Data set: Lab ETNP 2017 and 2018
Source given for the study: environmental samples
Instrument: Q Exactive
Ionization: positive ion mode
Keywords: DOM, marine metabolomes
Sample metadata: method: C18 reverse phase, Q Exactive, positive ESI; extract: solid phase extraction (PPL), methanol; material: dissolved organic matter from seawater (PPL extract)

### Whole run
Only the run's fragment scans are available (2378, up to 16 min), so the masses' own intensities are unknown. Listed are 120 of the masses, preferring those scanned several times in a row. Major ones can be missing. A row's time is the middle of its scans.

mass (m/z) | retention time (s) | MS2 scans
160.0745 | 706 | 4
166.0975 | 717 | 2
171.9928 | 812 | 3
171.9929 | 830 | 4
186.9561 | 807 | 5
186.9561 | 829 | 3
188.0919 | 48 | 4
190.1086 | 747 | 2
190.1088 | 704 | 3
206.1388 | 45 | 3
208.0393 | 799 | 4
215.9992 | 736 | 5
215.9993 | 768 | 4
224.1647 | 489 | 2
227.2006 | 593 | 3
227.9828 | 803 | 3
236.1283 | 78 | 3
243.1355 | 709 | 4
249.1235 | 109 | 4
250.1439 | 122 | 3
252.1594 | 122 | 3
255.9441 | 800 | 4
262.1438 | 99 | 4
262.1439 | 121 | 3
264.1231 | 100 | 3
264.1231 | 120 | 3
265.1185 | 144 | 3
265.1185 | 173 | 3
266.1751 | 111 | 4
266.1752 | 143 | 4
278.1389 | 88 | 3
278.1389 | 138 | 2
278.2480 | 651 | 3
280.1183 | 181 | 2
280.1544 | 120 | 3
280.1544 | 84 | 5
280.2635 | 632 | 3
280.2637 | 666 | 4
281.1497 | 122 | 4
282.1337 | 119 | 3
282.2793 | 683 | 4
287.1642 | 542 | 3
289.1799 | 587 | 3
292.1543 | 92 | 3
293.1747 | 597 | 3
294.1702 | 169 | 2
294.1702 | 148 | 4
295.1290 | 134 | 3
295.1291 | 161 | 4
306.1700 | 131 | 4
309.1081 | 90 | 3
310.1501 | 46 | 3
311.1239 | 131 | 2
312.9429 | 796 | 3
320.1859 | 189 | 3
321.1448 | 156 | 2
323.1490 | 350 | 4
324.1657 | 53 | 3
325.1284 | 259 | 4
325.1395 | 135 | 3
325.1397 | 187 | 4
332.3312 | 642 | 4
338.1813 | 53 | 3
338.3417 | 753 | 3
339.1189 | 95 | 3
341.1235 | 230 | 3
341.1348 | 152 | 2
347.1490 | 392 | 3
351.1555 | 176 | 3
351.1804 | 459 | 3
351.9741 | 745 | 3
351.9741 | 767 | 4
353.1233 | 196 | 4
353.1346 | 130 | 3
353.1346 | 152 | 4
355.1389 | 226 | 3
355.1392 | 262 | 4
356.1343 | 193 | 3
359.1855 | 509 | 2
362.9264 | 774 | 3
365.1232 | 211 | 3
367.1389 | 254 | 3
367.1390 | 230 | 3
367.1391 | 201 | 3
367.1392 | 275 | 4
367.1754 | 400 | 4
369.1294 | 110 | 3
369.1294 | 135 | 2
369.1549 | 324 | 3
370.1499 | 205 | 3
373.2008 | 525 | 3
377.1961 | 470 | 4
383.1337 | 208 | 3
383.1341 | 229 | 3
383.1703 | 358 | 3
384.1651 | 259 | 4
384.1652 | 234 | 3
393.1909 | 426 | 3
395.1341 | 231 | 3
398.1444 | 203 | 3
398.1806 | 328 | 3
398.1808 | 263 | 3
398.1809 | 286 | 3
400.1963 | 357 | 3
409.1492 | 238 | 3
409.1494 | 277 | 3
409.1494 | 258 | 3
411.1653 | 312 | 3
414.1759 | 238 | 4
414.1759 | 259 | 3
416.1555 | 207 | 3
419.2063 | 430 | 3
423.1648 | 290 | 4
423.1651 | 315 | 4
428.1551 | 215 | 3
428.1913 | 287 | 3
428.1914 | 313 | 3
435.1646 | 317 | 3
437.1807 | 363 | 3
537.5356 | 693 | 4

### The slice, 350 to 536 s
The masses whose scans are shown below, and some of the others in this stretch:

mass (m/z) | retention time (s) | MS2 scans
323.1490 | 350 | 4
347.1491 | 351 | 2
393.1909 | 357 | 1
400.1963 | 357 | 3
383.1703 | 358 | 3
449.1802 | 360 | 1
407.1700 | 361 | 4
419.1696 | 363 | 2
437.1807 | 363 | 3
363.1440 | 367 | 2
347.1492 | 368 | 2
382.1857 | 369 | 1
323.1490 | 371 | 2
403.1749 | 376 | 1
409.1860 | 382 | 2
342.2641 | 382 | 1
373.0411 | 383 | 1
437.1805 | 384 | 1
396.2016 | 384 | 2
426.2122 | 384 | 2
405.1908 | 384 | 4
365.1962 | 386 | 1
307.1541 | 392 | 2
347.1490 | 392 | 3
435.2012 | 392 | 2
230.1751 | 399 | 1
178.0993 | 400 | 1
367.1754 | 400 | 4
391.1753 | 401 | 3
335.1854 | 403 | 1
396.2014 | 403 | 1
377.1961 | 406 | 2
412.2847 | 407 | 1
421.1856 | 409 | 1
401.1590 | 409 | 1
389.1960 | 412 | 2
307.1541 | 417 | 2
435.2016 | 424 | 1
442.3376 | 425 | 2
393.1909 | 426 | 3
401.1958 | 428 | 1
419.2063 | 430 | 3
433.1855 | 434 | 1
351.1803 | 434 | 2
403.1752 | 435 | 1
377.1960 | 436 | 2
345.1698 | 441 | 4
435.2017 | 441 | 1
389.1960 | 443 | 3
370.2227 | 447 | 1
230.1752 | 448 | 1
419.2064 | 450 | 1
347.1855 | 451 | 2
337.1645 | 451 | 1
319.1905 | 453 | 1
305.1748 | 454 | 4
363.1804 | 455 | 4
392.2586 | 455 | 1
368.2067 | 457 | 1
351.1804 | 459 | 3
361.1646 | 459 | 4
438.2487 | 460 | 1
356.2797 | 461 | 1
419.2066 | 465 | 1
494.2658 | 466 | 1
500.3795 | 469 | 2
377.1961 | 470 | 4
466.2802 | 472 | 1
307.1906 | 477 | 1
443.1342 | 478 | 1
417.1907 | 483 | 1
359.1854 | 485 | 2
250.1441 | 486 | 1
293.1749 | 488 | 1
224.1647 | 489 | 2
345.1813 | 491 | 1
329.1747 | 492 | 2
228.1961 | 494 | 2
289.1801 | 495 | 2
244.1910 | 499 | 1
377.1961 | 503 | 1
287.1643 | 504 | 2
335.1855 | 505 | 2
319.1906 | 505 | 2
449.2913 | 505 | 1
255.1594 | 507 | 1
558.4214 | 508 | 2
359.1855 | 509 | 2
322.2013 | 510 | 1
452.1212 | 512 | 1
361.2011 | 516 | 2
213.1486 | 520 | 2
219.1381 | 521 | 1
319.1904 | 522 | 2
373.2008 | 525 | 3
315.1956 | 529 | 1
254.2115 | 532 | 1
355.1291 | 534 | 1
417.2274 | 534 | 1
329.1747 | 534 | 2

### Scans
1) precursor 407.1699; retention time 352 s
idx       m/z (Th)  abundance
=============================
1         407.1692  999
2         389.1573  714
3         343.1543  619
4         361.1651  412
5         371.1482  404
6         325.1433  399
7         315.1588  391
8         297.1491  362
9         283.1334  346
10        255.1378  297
Ion C21H27O8+, likely [M+H]+ of C21H26O8; structure open. (p = 0.85).
Annotated peaks: 407.1692 C21H27O8+ precursor; 371.1482 C21H23O6+ (loss of 2 H2O); 361.1651 C20H25O6+ (loss of CH2O2); 343.1543 C20H23O5+ (loss of CH2O2 + H2O); 325.1433 C20H21O4+; 315.1588 C19H23O4+ (loss of C2H4O4); 297.1491 C19H21O3+; 283.1334 C18H19O3+; 255.1378 C17H19O2+

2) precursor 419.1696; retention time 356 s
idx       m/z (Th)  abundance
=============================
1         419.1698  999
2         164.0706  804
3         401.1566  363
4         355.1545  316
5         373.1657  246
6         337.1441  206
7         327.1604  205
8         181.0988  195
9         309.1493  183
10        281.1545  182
Ion formula probably C22H27O8+. (p = 0.82).
Annotated peaks: 419.1698 C22H27O8+ precursor; 373.1657 C21H25O6+ (loss of CH2O2); 355.1545 C21H23O5+ (loss of CH2O2 + H2O); 337.1441 C21H21O4+; 327.1604 C20H23O4+ (loss of C2H4O4); 309.1493 C20H21O3+; 281.1545 C19H21O2+

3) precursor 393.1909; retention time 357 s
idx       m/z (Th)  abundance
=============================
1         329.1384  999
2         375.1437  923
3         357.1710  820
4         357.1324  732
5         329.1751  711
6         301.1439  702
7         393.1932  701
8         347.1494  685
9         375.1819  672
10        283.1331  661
Ion C21H29O7+, likely [M+H]+ of C21H28O7; structure open. (p = 0.90).
Annotated peaks: 393.1932 C21H29O7+ precursor; 357.1710 C21H25O5+ (loss of 2 H2O); 347.1494 C19H23O6+ (loss of C2H6O); 329.1751 C20H25O4+ (loss of CH2O2 + H2O); 329.1384 C19H21O5+; 301.1439 C18H21O4+ (loss of C3H8O3); 283.1331 C18H19O3+

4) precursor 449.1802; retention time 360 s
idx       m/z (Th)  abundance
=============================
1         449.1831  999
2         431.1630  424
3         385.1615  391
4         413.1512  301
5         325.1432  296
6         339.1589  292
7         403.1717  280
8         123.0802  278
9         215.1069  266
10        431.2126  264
Ion formula C23H29O9+; adduct and structure open. A better scan would help confirm this. (p = 0.93).
Annotated peaks: 449.1831 C23H29O9+ precursor; 339.1589 C21H23O4+; 325.1432 C20H21O4+; 215.1069 C14H15O2+; 123.0802 C8H11O+

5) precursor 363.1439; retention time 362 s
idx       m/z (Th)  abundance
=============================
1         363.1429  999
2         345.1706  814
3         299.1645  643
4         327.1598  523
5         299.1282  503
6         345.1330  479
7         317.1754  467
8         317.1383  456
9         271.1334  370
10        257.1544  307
Ion C19H23O7+, likely [M+H]+ of C19H22O7; structure open. (p = 0.90).
Annotated peaks: 363.1429 C19H23O7+ precursor; 345.1330 C19H21O6+ (loss of H2O); 317.1383 C18H21O5+ (loss of CH2O2); 299.1282 C18H19O4+ (loss of CH2O2 + H2O); 271.1334 C17H19O3+ (loss of C2H4O4); 257.1544 C17H21O2+

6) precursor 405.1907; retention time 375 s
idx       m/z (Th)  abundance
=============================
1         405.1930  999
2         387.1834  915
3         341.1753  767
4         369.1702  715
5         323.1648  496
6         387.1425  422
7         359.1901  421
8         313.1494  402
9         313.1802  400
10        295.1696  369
Ion C22H29O7+, likely [M+H]+ of C22H28O7; structure open. (p = 0.83).
Annotated peaks: 405.1930 C22H29O7+ precursor; 369.1702 C22H25O5+ (loss of 2 H2O); 341.1753 C21H25O4+ (loss of CH2O2 + H2O); 323.1648 C21H23O3+; 313.1802 C20H25O3+ (loss of C2H4O4); 295.1696 C20H23O2+

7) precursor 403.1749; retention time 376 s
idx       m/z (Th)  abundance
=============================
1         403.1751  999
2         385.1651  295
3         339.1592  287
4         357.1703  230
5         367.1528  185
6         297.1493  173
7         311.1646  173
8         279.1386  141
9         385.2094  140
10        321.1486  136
Ion formula C22H27O7+; adduct and structure open. A better scan would help confirm this. (p = 0.96).
Annotated peaks: 403.1751 C22H27O7+ precursor; 385.1651 C22H25O6+ (loss of H2O); 357.1703 C21H25O5+ (loss of CH2O2); 339.1592 C21H23O4+ (loss of CH2O2 + H2O); 321.1486 C21H21O3+; 311.1646 C20H23O3+ (loss of C2H4O4); 297.1493 C19H21O3+; 279.1386 C19H19O2+

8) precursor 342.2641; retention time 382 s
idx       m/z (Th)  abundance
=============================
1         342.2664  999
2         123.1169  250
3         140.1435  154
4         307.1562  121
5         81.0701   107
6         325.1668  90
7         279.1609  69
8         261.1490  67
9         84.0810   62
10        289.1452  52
Low-mass fragments fit 140.1435 C9H18N+, 123.1169 C9H15+, 84.0810 C5H10N+, 81.0701 C6H9+.

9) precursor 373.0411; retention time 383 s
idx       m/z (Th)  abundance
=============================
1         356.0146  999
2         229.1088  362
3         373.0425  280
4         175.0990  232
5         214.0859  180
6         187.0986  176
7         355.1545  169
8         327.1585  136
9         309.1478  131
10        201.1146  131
Mass differences fit NH3 to 356.0146.

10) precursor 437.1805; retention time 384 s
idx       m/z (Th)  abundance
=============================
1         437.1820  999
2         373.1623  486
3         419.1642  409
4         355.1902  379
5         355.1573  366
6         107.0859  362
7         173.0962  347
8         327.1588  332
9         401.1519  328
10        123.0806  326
Ion C22H29O9+, likely [M+H]+ of C22H28O9; structure open. (p = 0.88).
Ranked candidates for C22H28O9 [M+H]+: holocanthone, CC(=O)OC1C(=O)OC2CC3C(C)=CC(=O)C(O)C3(C)C3C4(O)OCC23C1C(C)C4O, p=0.10; not listed, p=0.90
Annotated peaks: 437.1820 C22H29O9+ precursor; 327.1588 C20H23O4+; 173.0962 C12H13O+; 123.0806 C8H11O+; 107.0859 C8H11+

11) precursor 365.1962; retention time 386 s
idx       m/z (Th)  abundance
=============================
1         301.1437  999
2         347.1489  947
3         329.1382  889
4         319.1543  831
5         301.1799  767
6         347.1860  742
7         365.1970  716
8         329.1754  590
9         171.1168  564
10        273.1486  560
Ion C20H29O6+, likely [M+H]+ of C20H28O6; structure open. (p = 0.87).
Annotated peaks: 365.1970 C20H29O6+ precursor; 347.1860 C20H27O5+ (loss of H2O); 329.1754 C20H25O4+ (loss of 2 H2O); 319.1543 C18H23O5+ (loss of C2H6O); 301.1799 C19H25O3+ (loss of CH2O2 + H2O); 301.1437 C18H21O4+; 273.1486 C17H21O3+ (loss of C3H8O3); 171.1168 C13H15+

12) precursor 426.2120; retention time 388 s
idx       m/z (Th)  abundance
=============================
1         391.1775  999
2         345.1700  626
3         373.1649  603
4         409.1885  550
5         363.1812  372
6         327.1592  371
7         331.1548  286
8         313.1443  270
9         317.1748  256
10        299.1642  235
Ion C21H32NO8+, likely [M+NH4]+ of C21H28O8; structure open. (p = 0.93).
Annotated peaks: 373.1649 C21H25O6+ (loss of 2 H2O + NH3); 363.1812 C20H27O6+ (loss of CH5NO2); 345.1700 C20H25O5+; 331.1548 C19H23O5+; 327.1592 C20H23O4+; 317.1748 C19H25O4+; 313.1443 C19H21O4+; 299.1642 C19H23O3+

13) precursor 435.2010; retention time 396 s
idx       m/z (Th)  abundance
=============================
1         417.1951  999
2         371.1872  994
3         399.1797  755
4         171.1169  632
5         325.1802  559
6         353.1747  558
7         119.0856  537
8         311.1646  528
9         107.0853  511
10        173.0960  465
Ion formula probably C23H31O8+. (p = 0.84).
Annotated peaks: 399.1797 C23H27O6+ (loss of 2 H2O); 353.1747 C22H25O4+; 325.1802 C21H25O3+; 311.1646 C20H23O3+; 173.0960 C12H13O+; 171.1169 C13H15+; 119.0856 C9H11+; 107.0853 C8H11+

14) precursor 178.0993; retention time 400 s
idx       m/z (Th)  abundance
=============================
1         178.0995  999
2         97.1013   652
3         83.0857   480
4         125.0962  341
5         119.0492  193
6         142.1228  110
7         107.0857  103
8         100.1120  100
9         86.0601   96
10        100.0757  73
[M+H]+ of C8H16ClNO; best candidate, uncertain: 8-chlorooctanamide, NC(=O)CCCCCCCCl. (p = 0.64). Class: Fatty Acyls.
Ranked candidates for C8H16ClNO [M+H]+: 8-chlorooctanamide, NC(=O)CCCCCCCCl, p=0.64; not listed, p=0.36
Annotated peaks: 178.0995 C8H17ClNO+ precursor; 142.1228 C8H16NO+ (loss of HCl); 100.1120 C6H14N+ (loss of C2H3ClO); 100.0757 C5H10NO+ (loss of C3H7Cl); 97.1013 C7H13+ (loss of CH4ClNO); 86.0601 C4H8NO+ (loss of C4H9Cl); 83.0857 C6H11+ (loss of C2H6ClNO)

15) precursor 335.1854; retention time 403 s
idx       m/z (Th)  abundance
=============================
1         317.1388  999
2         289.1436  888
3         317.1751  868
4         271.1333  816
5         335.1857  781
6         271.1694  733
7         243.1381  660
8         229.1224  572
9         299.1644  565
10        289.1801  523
Ion formula C19H27O5+; adduct and structure open. (p = 1.00).
Annotated peaks: 335.1857 C19H27O5+ precursor; 317.1751 C19H25O4+ (loss of H2O); 299.1644 C19H23O3+ (loss of 2 H2O); 289.1801 C18H25O3+ (loss of CH2O2); 289.1436 C17H21O4+ (loss of C2H6O); 271.1694 C18H23O2+ (loss of CH2O2 + H2O); 271.1333 C17H19O3+; 243.1381 C16H19O2+ (loss of C3H8O3); 229.1224 C15H17O2+

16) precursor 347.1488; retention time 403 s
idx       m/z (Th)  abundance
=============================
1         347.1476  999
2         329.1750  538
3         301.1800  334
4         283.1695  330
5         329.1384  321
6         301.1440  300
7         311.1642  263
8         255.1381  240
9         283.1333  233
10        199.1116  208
Ion C19H23O6+, likely [M+H]+ of C19H22O6; structure open. (p = 0.77).
Ranked candidates for C19H22O6 [M+H]+: Gibberellic acid, C=C1CC23CC1(O)CCC2C12C=CC(O)C(C)(C(=O)O1)C2C3C(=O)O, p=0.17; Ponalactone A, CC(C)C1OC(=O)C=C2C1=CC1OC(=O)C3(C)C(O)C4OC4C2(C)C13, p=0.06; not listed, p=0.77
Annotated peaks: 347.1476 C19H23O6+ precursor; 329.1384 C19H21O5+ (loss of H2O); 301.1440 C18H21O4+ (loss of CH2O2); 283.1333 C18H19O3+ (loss of CH2O2 + H2O); 255.1381 C17H19O2+ (loss of C2H4O4); 199.1116 C14H15O+

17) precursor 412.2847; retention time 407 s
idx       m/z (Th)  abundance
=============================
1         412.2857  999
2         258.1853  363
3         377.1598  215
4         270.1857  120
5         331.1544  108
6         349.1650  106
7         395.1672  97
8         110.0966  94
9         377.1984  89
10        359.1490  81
Ion formula C26H38NO3+; adduct and structure open.

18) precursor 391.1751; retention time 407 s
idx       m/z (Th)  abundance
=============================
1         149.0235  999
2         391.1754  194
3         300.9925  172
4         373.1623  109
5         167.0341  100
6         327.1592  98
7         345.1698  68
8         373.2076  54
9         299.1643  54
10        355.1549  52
Ion C21H27O7+, likely [M+H]+ of C21H26O7; structure open. (p = 0.81).
Annotated peaks: 391.1754 C21H27O7+ precursor; 355.1549 C21H23O5+ (loss of 2 H2O); 345.1698 C20H25O5+ (loss of CH2O2); 327.1592 C20H23O4+ (loss of CH2O2 + H2O); 299.1643 C19H23O3+ (loss of C2H4O4); 167.0341 C8H7O4+; 149.0235 C8H5O3+

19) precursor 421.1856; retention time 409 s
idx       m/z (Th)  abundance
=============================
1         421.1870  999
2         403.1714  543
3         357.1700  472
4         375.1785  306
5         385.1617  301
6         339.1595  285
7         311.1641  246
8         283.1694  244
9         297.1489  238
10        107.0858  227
Ion C22H29O8+, likely [M+H]+ of C22H28O8; structure open. (p = 0.85).
Ranked candidates for C22H28O8 [M+H]+: CC1CC12C(=O)C1=C(C(=O)C2O)C2(C)CCCC(C)(CC(=O)O)C2C(O)C1OC=O, p=0.10; not listed, p=0.90
Annotated peaks: 421.1870 C22H29O8+ precursor; 357.1700 C21H25O5+ (loss of CH2O2 + H2O); 339.1595 C21H23O4+; 311.1641 C20H23O3+; 297.1489 C19H21O3+; 283.1694 C19H23O2+; 107.0858 C8H11+

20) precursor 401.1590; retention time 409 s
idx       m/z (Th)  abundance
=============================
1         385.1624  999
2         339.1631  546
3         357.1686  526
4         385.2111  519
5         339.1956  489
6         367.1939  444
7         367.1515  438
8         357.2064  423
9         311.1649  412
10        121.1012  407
Ion formula probably C22H25O7+. Possibly formed in the source. (p = 0.72).
Annotated peaks: 311.1649 C20H23O3+ (loss of C2H2O4); 121.1012 C9H13+

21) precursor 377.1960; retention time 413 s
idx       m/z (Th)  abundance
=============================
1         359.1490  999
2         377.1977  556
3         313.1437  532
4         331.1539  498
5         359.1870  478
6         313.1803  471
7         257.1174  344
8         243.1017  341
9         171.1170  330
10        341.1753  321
Ion C21H29O6+, likely [M+H]+ of C21H28O6; structure open. (p = 0.89).
Annotated peaks: 377.1977 C21H29O6+ precursor; 341.1753 C21H25O4+ (loss of 2 H2O); 331.1539 C19H23O5+ (loss of C2H6O); 313.1803 C20H25O3+ (loss of CH2O2 + H2O); 313.1437 C19H21O4+; 257.1174 C16H17O3+; 243.1017 C15H15O3+; 171.1170 C13H15+

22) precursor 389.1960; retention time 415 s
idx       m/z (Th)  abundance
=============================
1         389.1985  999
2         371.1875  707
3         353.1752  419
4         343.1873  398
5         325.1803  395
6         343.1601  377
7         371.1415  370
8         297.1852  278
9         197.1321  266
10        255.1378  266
Ion C22H29O6+, likely [M+H]+ of C22H28O6; structure open. (p = 0.71).
Annotated peaks: 389.1985 C22H29O6+ precursor; 353.1752 C22H25O4+ (loss of 2 H2O); 325.1803 C21H25O3+ (loss of CH2O2 + H2O); 297.1852 C20H25O2+ (loss of C2H4O4); 255.1378 C17H19O2+; 197.1321 C15H17+

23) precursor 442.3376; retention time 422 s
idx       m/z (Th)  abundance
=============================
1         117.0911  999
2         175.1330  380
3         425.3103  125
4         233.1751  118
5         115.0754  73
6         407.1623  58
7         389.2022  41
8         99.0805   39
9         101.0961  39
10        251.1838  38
[M+NH4]+ of C21H44O8, probably PPG (7), CC(O)COC(C)COC(C)COC(C)COC(C)COC(C)COC(C)CO. (p = 0.73).
Ranked candidates for C21H44O8 [M+NH4]+: PPG (7), CC(O)COC(C)COC(C)COC(C)COC(C)COC(C)COC(C)CO, p=0.73; CC(O)COCC(C)OCC(C)OCC(C)OCC(C)OCC(C)OCC(C)O, p=0.04; not listed, p=0.23
Annotated peaks: 425.3103 C21H45O8+ (loss of NH3); 233.1751 C12H25O4+; 175.1330 C9H19O3+; 117.0911 C6H13O2+; 115.0754 C6H11O2+

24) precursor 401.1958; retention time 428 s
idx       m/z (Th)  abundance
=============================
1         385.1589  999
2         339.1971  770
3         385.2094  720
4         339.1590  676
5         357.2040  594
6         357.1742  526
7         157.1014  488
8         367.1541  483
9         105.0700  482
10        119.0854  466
Ion formula probably C23H29O6+. (p = 0.69).
Annotated peaks: 367.1541 C22H23O5+; 339.1590 C21H23O4+ (loss of C2H6O2); 157.1014 C12H13+; 119.0854 C9H11+; 105.0700 C8H9+

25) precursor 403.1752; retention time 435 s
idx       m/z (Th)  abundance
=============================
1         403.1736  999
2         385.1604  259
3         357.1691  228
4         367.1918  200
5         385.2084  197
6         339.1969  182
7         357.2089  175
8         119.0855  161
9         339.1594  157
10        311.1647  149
Ion formula probably C22H27O7+. A better scan would help confirm this. (p = 0.87).
Annotated peaks: 403.1736 C22H27O7+ precursor; 357.1691 C21H25O5+ (loss of CH2O2); 339.1594 C21H23O4+ (loss of CH2O2 + H2O); 311.1647 C20H23O3+ (loss of C2H4O4); 119.0855 C9H11+

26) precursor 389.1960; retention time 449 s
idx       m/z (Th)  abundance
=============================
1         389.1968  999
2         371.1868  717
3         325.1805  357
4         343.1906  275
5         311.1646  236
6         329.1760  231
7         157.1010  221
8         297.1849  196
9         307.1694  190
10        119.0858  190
Ion formula C22H29O6+; adduct and structure open. (p = 1.00).
Annotated peaks: 389.1968 C22H29O6+ precursor; 371.1868 C22H27O5+ (loss of H2O); 343.1906 C21H27O4+ (loss of CH2O2); 329.1760 C20H25O4+ (loss of C2H4O2); 325.1805 C21H25O3+ (loss of CH2O2 + H2O); 311.1646 C20H23O3+ (loss of C2H6O3); 307.1694 C21H23O2+; 297.1849 C20H25O2+ (loss of C2H4O4); 157.1010 C12H13+; 119.0858 C9H11+

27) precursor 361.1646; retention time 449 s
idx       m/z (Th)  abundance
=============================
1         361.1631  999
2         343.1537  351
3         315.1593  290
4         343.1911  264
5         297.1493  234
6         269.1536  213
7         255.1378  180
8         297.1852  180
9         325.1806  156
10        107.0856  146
Ion formula C20H25O6+; adduct and structure open. (p = 1.00).
Annotated peaks: 361.1631 C20H25O6+ precursor; 343.1537 C20H23O5+ (loss of H2O); 315.1593 C19H23O4+ (loss of CH2O2); 297.1493 C19H21O3+ (loss of CH2O2 + H2O); 269.1536 C18H21O2+ (loss of C2H4O4); 255.1378 C17H19O2+; 107.0856 C8H11+

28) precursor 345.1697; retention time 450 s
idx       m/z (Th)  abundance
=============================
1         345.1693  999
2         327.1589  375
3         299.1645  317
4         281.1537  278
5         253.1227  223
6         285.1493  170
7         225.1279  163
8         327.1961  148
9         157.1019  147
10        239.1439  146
Ion formula C20H25O5+; adduct and structure open. (p = 1.00).
Annotated peaks: 345.1693 C20H25O5+ precursor; 327.1589 C20H23O4+ (loss of H2O); 299.1645 C19H23O3+ (loss of CH2O2); 285.1493 C18H21O3+ (loss of C2H4O2); 281.1537 C19H21O2+ (loss of CH2O2 + H2O); 253.1227 C17H17O2+ (loss of C3H8O3); 239.1439 C17H19O+; 225.1279 C16H17O+; 157.1019 C12H13+

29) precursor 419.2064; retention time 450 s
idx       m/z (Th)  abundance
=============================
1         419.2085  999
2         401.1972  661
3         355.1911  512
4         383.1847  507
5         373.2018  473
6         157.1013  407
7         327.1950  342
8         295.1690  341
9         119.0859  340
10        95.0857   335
Ion formula C23H31O7+; adduct and structure open. (p = 0.99).
Annotated peaks: 419.2085 C23H31O7+ precursor; 401.1972 C23H29O6+ (loss of H2O); 383.1847 C23H27O5+ (loss of 2 H2O); 373.2018 C22H29O5+ (loss of CH2O2); 355.1911 C22H27O4+ (loss of CH2O2 + H2O); 327.1950 C21H27O3+ (loss of C2H4O4); 295.1690 C20H23O2+; 157.1013 C12H13+; 119.0859 C9H11+; 95.0857 C7H11+

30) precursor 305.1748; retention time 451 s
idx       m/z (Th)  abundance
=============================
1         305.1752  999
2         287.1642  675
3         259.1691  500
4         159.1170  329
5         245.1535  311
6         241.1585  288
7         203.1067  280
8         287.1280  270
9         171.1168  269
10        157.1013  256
Ion formula C18H25O4+; adduct and structure open. (p = 1.00).
Annotated peaks: 305.1752 C18H25O4+ precursor; 287.1642 C18H23O3+ (loss of H2O); 259.1691 C17H23O2+ (loss of CH2O2); 245.1535 C16H21O2+ (loss of C2H4O2); 241.1585 C17H21O+ (loss of CH2O2 + H2O); 203.1067 C13H15O2+; 171.1168 C13H15+; 159.1170 C12H15+; 157.1013 C12H13+

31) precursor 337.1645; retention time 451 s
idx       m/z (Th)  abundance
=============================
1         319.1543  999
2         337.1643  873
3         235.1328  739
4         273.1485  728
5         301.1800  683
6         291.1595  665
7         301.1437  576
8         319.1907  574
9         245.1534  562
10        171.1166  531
Ion formula C18H25O6+; adduct and structure open. (p = 1.00).
Annotated peaks: 337.1643 C18H25O6+ precursor; 319.1543 C18H23O5+ (loss of H2O); 301.1437 C18H21O4+ (loss of 2 H2O); 291.1595 C17H23O4+ (loss of CH2O2); 273.1485 C17H21O3+ (loss of CH2O2 + H2O); 245.1534 C16H21O2+ (loss of C2H4O4); 235.1328 C14H19O3+; 171.1166 C13H15+

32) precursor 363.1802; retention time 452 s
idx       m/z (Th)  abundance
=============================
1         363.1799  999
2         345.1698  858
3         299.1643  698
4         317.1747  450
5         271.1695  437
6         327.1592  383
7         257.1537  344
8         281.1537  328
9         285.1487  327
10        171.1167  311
Ion C20H27O6+, likely [M+H]+ of C20H26O6; structure open. (p = 0.93).
Annotated peaks: 363.1799 C20H27O6+ precursor; 345.1698 C20H25O5+ (loss of H2O); 327.1592 C20H23O4+ (loss of 2 H2O); 317.1747 C19H25O4+ (loss of CH2O2); 299.1643 C19H23O3+ (loss of CH2O2 + H2O); 285.1487 C18H21O3+ (loss of C2H6O3); 281.1537 C19H21O2+; 271.1695 C18H23O2+ (loss of C2H4O4); 257.1537 C17H21O2+; 171.1167 C13H15+

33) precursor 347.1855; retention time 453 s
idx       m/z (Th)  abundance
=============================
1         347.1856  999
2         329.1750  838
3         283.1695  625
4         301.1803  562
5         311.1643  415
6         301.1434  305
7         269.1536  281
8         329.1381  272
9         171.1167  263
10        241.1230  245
Ion formula C20H27O5+; adduct and structure open. (p = 1.00).
Annotated peaks: 347.1856 C20H27O5+ precursor; 329.1750 C20H25O4+ (loss of H2O); 311.1643 C20H23O3+ (loss of 2 H2O); 301.1803 C19H25O3+ (loss of CH2O2); 301.1434 C18H21O4+ (loss of C2H6O); 283.1695 C19H23O2+ (loss of CH2O2 + H2O); 269.1536 C18H21O2+ (loss of C2H6O3); 241.1230 C16H17O2+; 171.1167 C13H15+

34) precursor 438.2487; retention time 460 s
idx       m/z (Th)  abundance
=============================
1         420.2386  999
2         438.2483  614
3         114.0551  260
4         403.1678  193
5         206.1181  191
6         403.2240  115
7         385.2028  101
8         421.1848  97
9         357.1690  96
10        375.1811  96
Ion formula probably C23H36NO7+. (p = 0.75).
Annotated peaks: 438.2483 C23H36NO7+ precursor; 420.2386 C23H34NO6+ (loss of H2O); 375.1811 C21H27O6+; 357.1690 C21H25O5+; 206.1181 C12H16NO2+; 114.0551 C5H8NO2+

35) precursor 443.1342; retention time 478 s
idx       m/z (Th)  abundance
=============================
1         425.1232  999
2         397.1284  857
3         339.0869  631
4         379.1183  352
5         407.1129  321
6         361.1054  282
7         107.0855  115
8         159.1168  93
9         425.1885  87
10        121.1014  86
Ion C23H23O9+, likely [M+H]+ of C23H22O9; structure open. (p = 0.95).
Annotated peaks: 425.1232 C23H21O8+ (loss of H2O); 407.1129 C23H19O7+ (loss of 2 H2O); 397.1284 C22H21O7+ (loss of CH2O2); 379.1183 C22H19O6+ (loss of CH2O2 + H2O); 339.0869 C19H15O6+; 159.1168 C12H15+; 121.1014 C9H13+; 107.0855 C8H11+

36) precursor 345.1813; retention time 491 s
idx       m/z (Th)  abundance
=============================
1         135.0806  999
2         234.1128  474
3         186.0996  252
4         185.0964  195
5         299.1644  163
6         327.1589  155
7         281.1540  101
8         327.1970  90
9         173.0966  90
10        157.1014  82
Ion C19H25N2O4+, likely [M+H]+ of C19H24N2O4; structure open. (p = 0.77).
Annotated peaks: 234.1128 C13H16NO3+; 185.0964 C13H13O+; 173.0966 C12H13O+; 157.1014 C12H13+; 135.0806 C9H11O+

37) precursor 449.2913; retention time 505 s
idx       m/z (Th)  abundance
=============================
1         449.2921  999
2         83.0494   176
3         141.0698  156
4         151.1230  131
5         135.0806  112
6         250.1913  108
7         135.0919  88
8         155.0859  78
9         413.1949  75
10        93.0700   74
Ion formula probably C27H37N4O2+. (p = 0.57).
Annotated peaks: 449.2921 C27H37N4O2+ precursor; 250.1913 C14H24N3O+; 155.0859 C12H11+; 151.1230 C9H15N2+; 141.0698 C11H9+; 135.0919 C8H11N2+; 135.0806 C9H11O+; 93.0700 C7H9+; 83.0494 C5H7O+

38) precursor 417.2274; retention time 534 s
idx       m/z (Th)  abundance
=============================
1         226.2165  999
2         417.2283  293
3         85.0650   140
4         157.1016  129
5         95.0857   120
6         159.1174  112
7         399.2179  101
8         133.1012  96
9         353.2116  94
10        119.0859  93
Ion C24H33O6+, likely [M+H]+ of C24H32O6; structure open.

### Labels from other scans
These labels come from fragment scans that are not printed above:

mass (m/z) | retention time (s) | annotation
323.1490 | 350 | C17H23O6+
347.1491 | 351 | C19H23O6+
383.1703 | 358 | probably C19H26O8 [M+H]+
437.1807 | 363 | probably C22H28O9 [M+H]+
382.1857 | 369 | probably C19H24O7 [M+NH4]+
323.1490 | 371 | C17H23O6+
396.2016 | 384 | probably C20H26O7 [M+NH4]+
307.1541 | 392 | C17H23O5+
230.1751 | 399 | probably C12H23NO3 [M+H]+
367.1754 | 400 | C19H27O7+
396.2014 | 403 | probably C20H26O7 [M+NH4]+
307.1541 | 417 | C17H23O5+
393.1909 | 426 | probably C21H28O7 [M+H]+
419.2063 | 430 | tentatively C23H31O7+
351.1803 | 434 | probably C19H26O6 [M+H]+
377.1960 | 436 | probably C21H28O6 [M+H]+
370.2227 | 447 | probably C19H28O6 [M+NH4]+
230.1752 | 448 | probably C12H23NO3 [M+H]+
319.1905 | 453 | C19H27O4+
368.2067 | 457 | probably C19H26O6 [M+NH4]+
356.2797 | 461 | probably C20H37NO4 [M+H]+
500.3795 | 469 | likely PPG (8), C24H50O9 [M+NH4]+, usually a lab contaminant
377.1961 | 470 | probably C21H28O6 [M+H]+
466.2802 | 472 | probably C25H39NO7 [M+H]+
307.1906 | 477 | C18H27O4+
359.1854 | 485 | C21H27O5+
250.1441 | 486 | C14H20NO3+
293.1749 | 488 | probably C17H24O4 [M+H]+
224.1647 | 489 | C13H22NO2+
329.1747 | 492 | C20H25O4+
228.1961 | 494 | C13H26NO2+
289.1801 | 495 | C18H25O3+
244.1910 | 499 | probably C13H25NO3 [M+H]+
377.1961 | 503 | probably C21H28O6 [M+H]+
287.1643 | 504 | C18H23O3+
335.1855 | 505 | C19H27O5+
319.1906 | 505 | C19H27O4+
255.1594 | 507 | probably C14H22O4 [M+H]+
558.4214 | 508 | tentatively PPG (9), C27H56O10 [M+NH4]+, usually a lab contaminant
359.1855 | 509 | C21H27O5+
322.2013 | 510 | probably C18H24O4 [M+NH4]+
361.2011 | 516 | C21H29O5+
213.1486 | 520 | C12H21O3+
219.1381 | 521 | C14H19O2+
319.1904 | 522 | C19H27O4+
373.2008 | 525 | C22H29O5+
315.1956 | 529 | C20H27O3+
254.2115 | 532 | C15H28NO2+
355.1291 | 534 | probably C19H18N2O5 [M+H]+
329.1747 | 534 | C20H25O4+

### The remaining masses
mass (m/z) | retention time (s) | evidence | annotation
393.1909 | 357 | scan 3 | probably C21H28O7 [M+H]+
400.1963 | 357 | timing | probably [M+NH4]+ of the molecule that gives 383.1703 (C19H26O8)
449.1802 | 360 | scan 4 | probably C23H29O9+
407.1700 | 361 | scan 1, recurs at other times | probably C21H26O8 [M+H]+ (perhaps background, or a peak's tail)
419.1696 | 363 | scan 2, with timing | probably [M+H-H2O]+ of the molecule that gives 437.1807 (C22H28O9)
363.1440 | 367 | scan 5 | probably C19H22O7 [M+H]+
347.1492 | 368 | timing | probably [M+H-H2O]+ of the molecule that gives 382.1857 (C19H24O7)
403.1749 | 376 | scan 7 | probably C22H27O7+
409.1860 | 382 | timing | probably [M+H]+ of the molecule that gives 426.2122 (C21H28O8)
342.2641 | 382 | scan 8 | unknown
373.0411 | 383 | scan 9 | unknown
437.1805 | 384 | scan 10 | probably C22H28O9 [M+H]+
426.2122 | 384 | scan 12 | probably C21H28O8 [M+NH4]+
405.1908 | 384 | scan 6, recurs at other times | probably C22H28O7 [M+H]+ (perhaps background, or a peak's tail)
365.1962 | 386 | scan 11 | probably C20H28O6 [M+H]+
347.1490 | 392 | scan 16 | probably C19H22O6 [M+H]+
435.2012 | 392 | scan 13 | tentatively C23H31O8+
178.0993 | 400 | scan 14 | tentatively 8-chlorooctanamide, C8H16ClNO [M+H]+
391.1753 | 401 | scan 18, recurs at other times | probably C21H26O7 [M+H]+ (perhaps background, or a peak's tail)
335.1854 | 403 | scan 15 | C19H27O5+
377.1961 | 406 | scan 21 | probably C21H28O6 [M+H]+
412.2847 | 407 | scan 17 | probably C26H38NO3+
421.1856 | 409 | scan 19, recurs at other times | probably C22H28O8 [M+H]+ (perhaps background, or a peak's tail)
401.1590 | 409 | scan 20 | tentatively C22H25O7+
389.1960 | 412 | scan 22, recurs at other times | probably C22H28O6 [M+H]+ (perhaps background, or a peak's tail)
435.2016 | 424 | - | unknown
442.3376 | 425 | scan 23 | likely PPG (7), C21H44O8 [M+NH4]+, usually a lab contaminant
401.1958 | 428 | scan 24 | tentatively C23H29O6+
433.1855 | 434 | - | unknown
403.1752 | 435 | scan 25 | tentatively C22H27O7+
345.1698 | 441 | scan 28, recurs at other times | C20H25O5+ (perhaps background, or a peak's tail)
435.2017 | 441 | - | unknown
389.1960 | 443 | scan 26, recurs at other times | C22H29O6+ (perhaps background, or a peak's tail)
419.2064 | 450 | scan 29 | C23H31O7+
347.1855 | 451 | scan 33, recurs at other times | C20H27O5+ (perhaps background, or a peak's tail)
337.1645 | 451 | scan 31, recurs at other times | C18H25O6+ (perhaps background, or a peak's tail)
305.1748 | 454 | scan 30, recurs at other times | C18H25O4+ (perhaps background, or a peak's tail)
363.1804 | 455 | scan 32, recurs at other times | probably C20H26O6 [M+H]+ (perhaps background, or a peak's tail)
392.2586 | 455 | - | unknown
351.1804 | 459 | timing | probably [M+H]+ of the molecule that gives 368.2067 (C19H26O6)
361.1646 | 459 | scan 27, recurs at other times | C20H25O6+ (perhaps background, or a peak's tail)
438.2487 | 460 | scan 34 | tentatively C23H36NO7+
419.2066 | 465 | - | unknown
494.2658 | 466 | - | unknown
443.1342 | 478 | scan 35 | probably C23H22O9 [M+H]+
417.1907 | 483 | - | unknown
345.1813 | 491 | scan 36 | probably C19H24N2O4 [M+H]+
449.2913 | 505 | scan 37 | tentatively C27H37N4O2+
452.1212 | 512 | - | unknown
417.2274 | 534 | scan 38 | probably C24H32O6 [M+H]+

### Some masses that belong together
- At 358 s, 2 masses probably come from one molecule, C19H26O8: 383.1703 [M+H]+ and 400.1963 [M+NH4]+.
- At 363 s, 2 masses probably come from one molecule, C22H28O9: 437.1807 [M+H]+ and 419.1696 [M+H-H2O]+.
- At 369 s, 2 masses probably come from one molecule, C19H24O7: 382.1857 [M+NH4]+ and 347.1492 [M+H-H2O]+.
- At 384 s, 2 masses probably come from one molecule, C21H28O8: 426.2122 [M+NH4]+ and 409.1860 [M+H]+.
- At 457 s, 2 masses probably come from one molecule, C19H26O6: 368.2067 [M+NH4]+ and 351.1804 [M+H]+.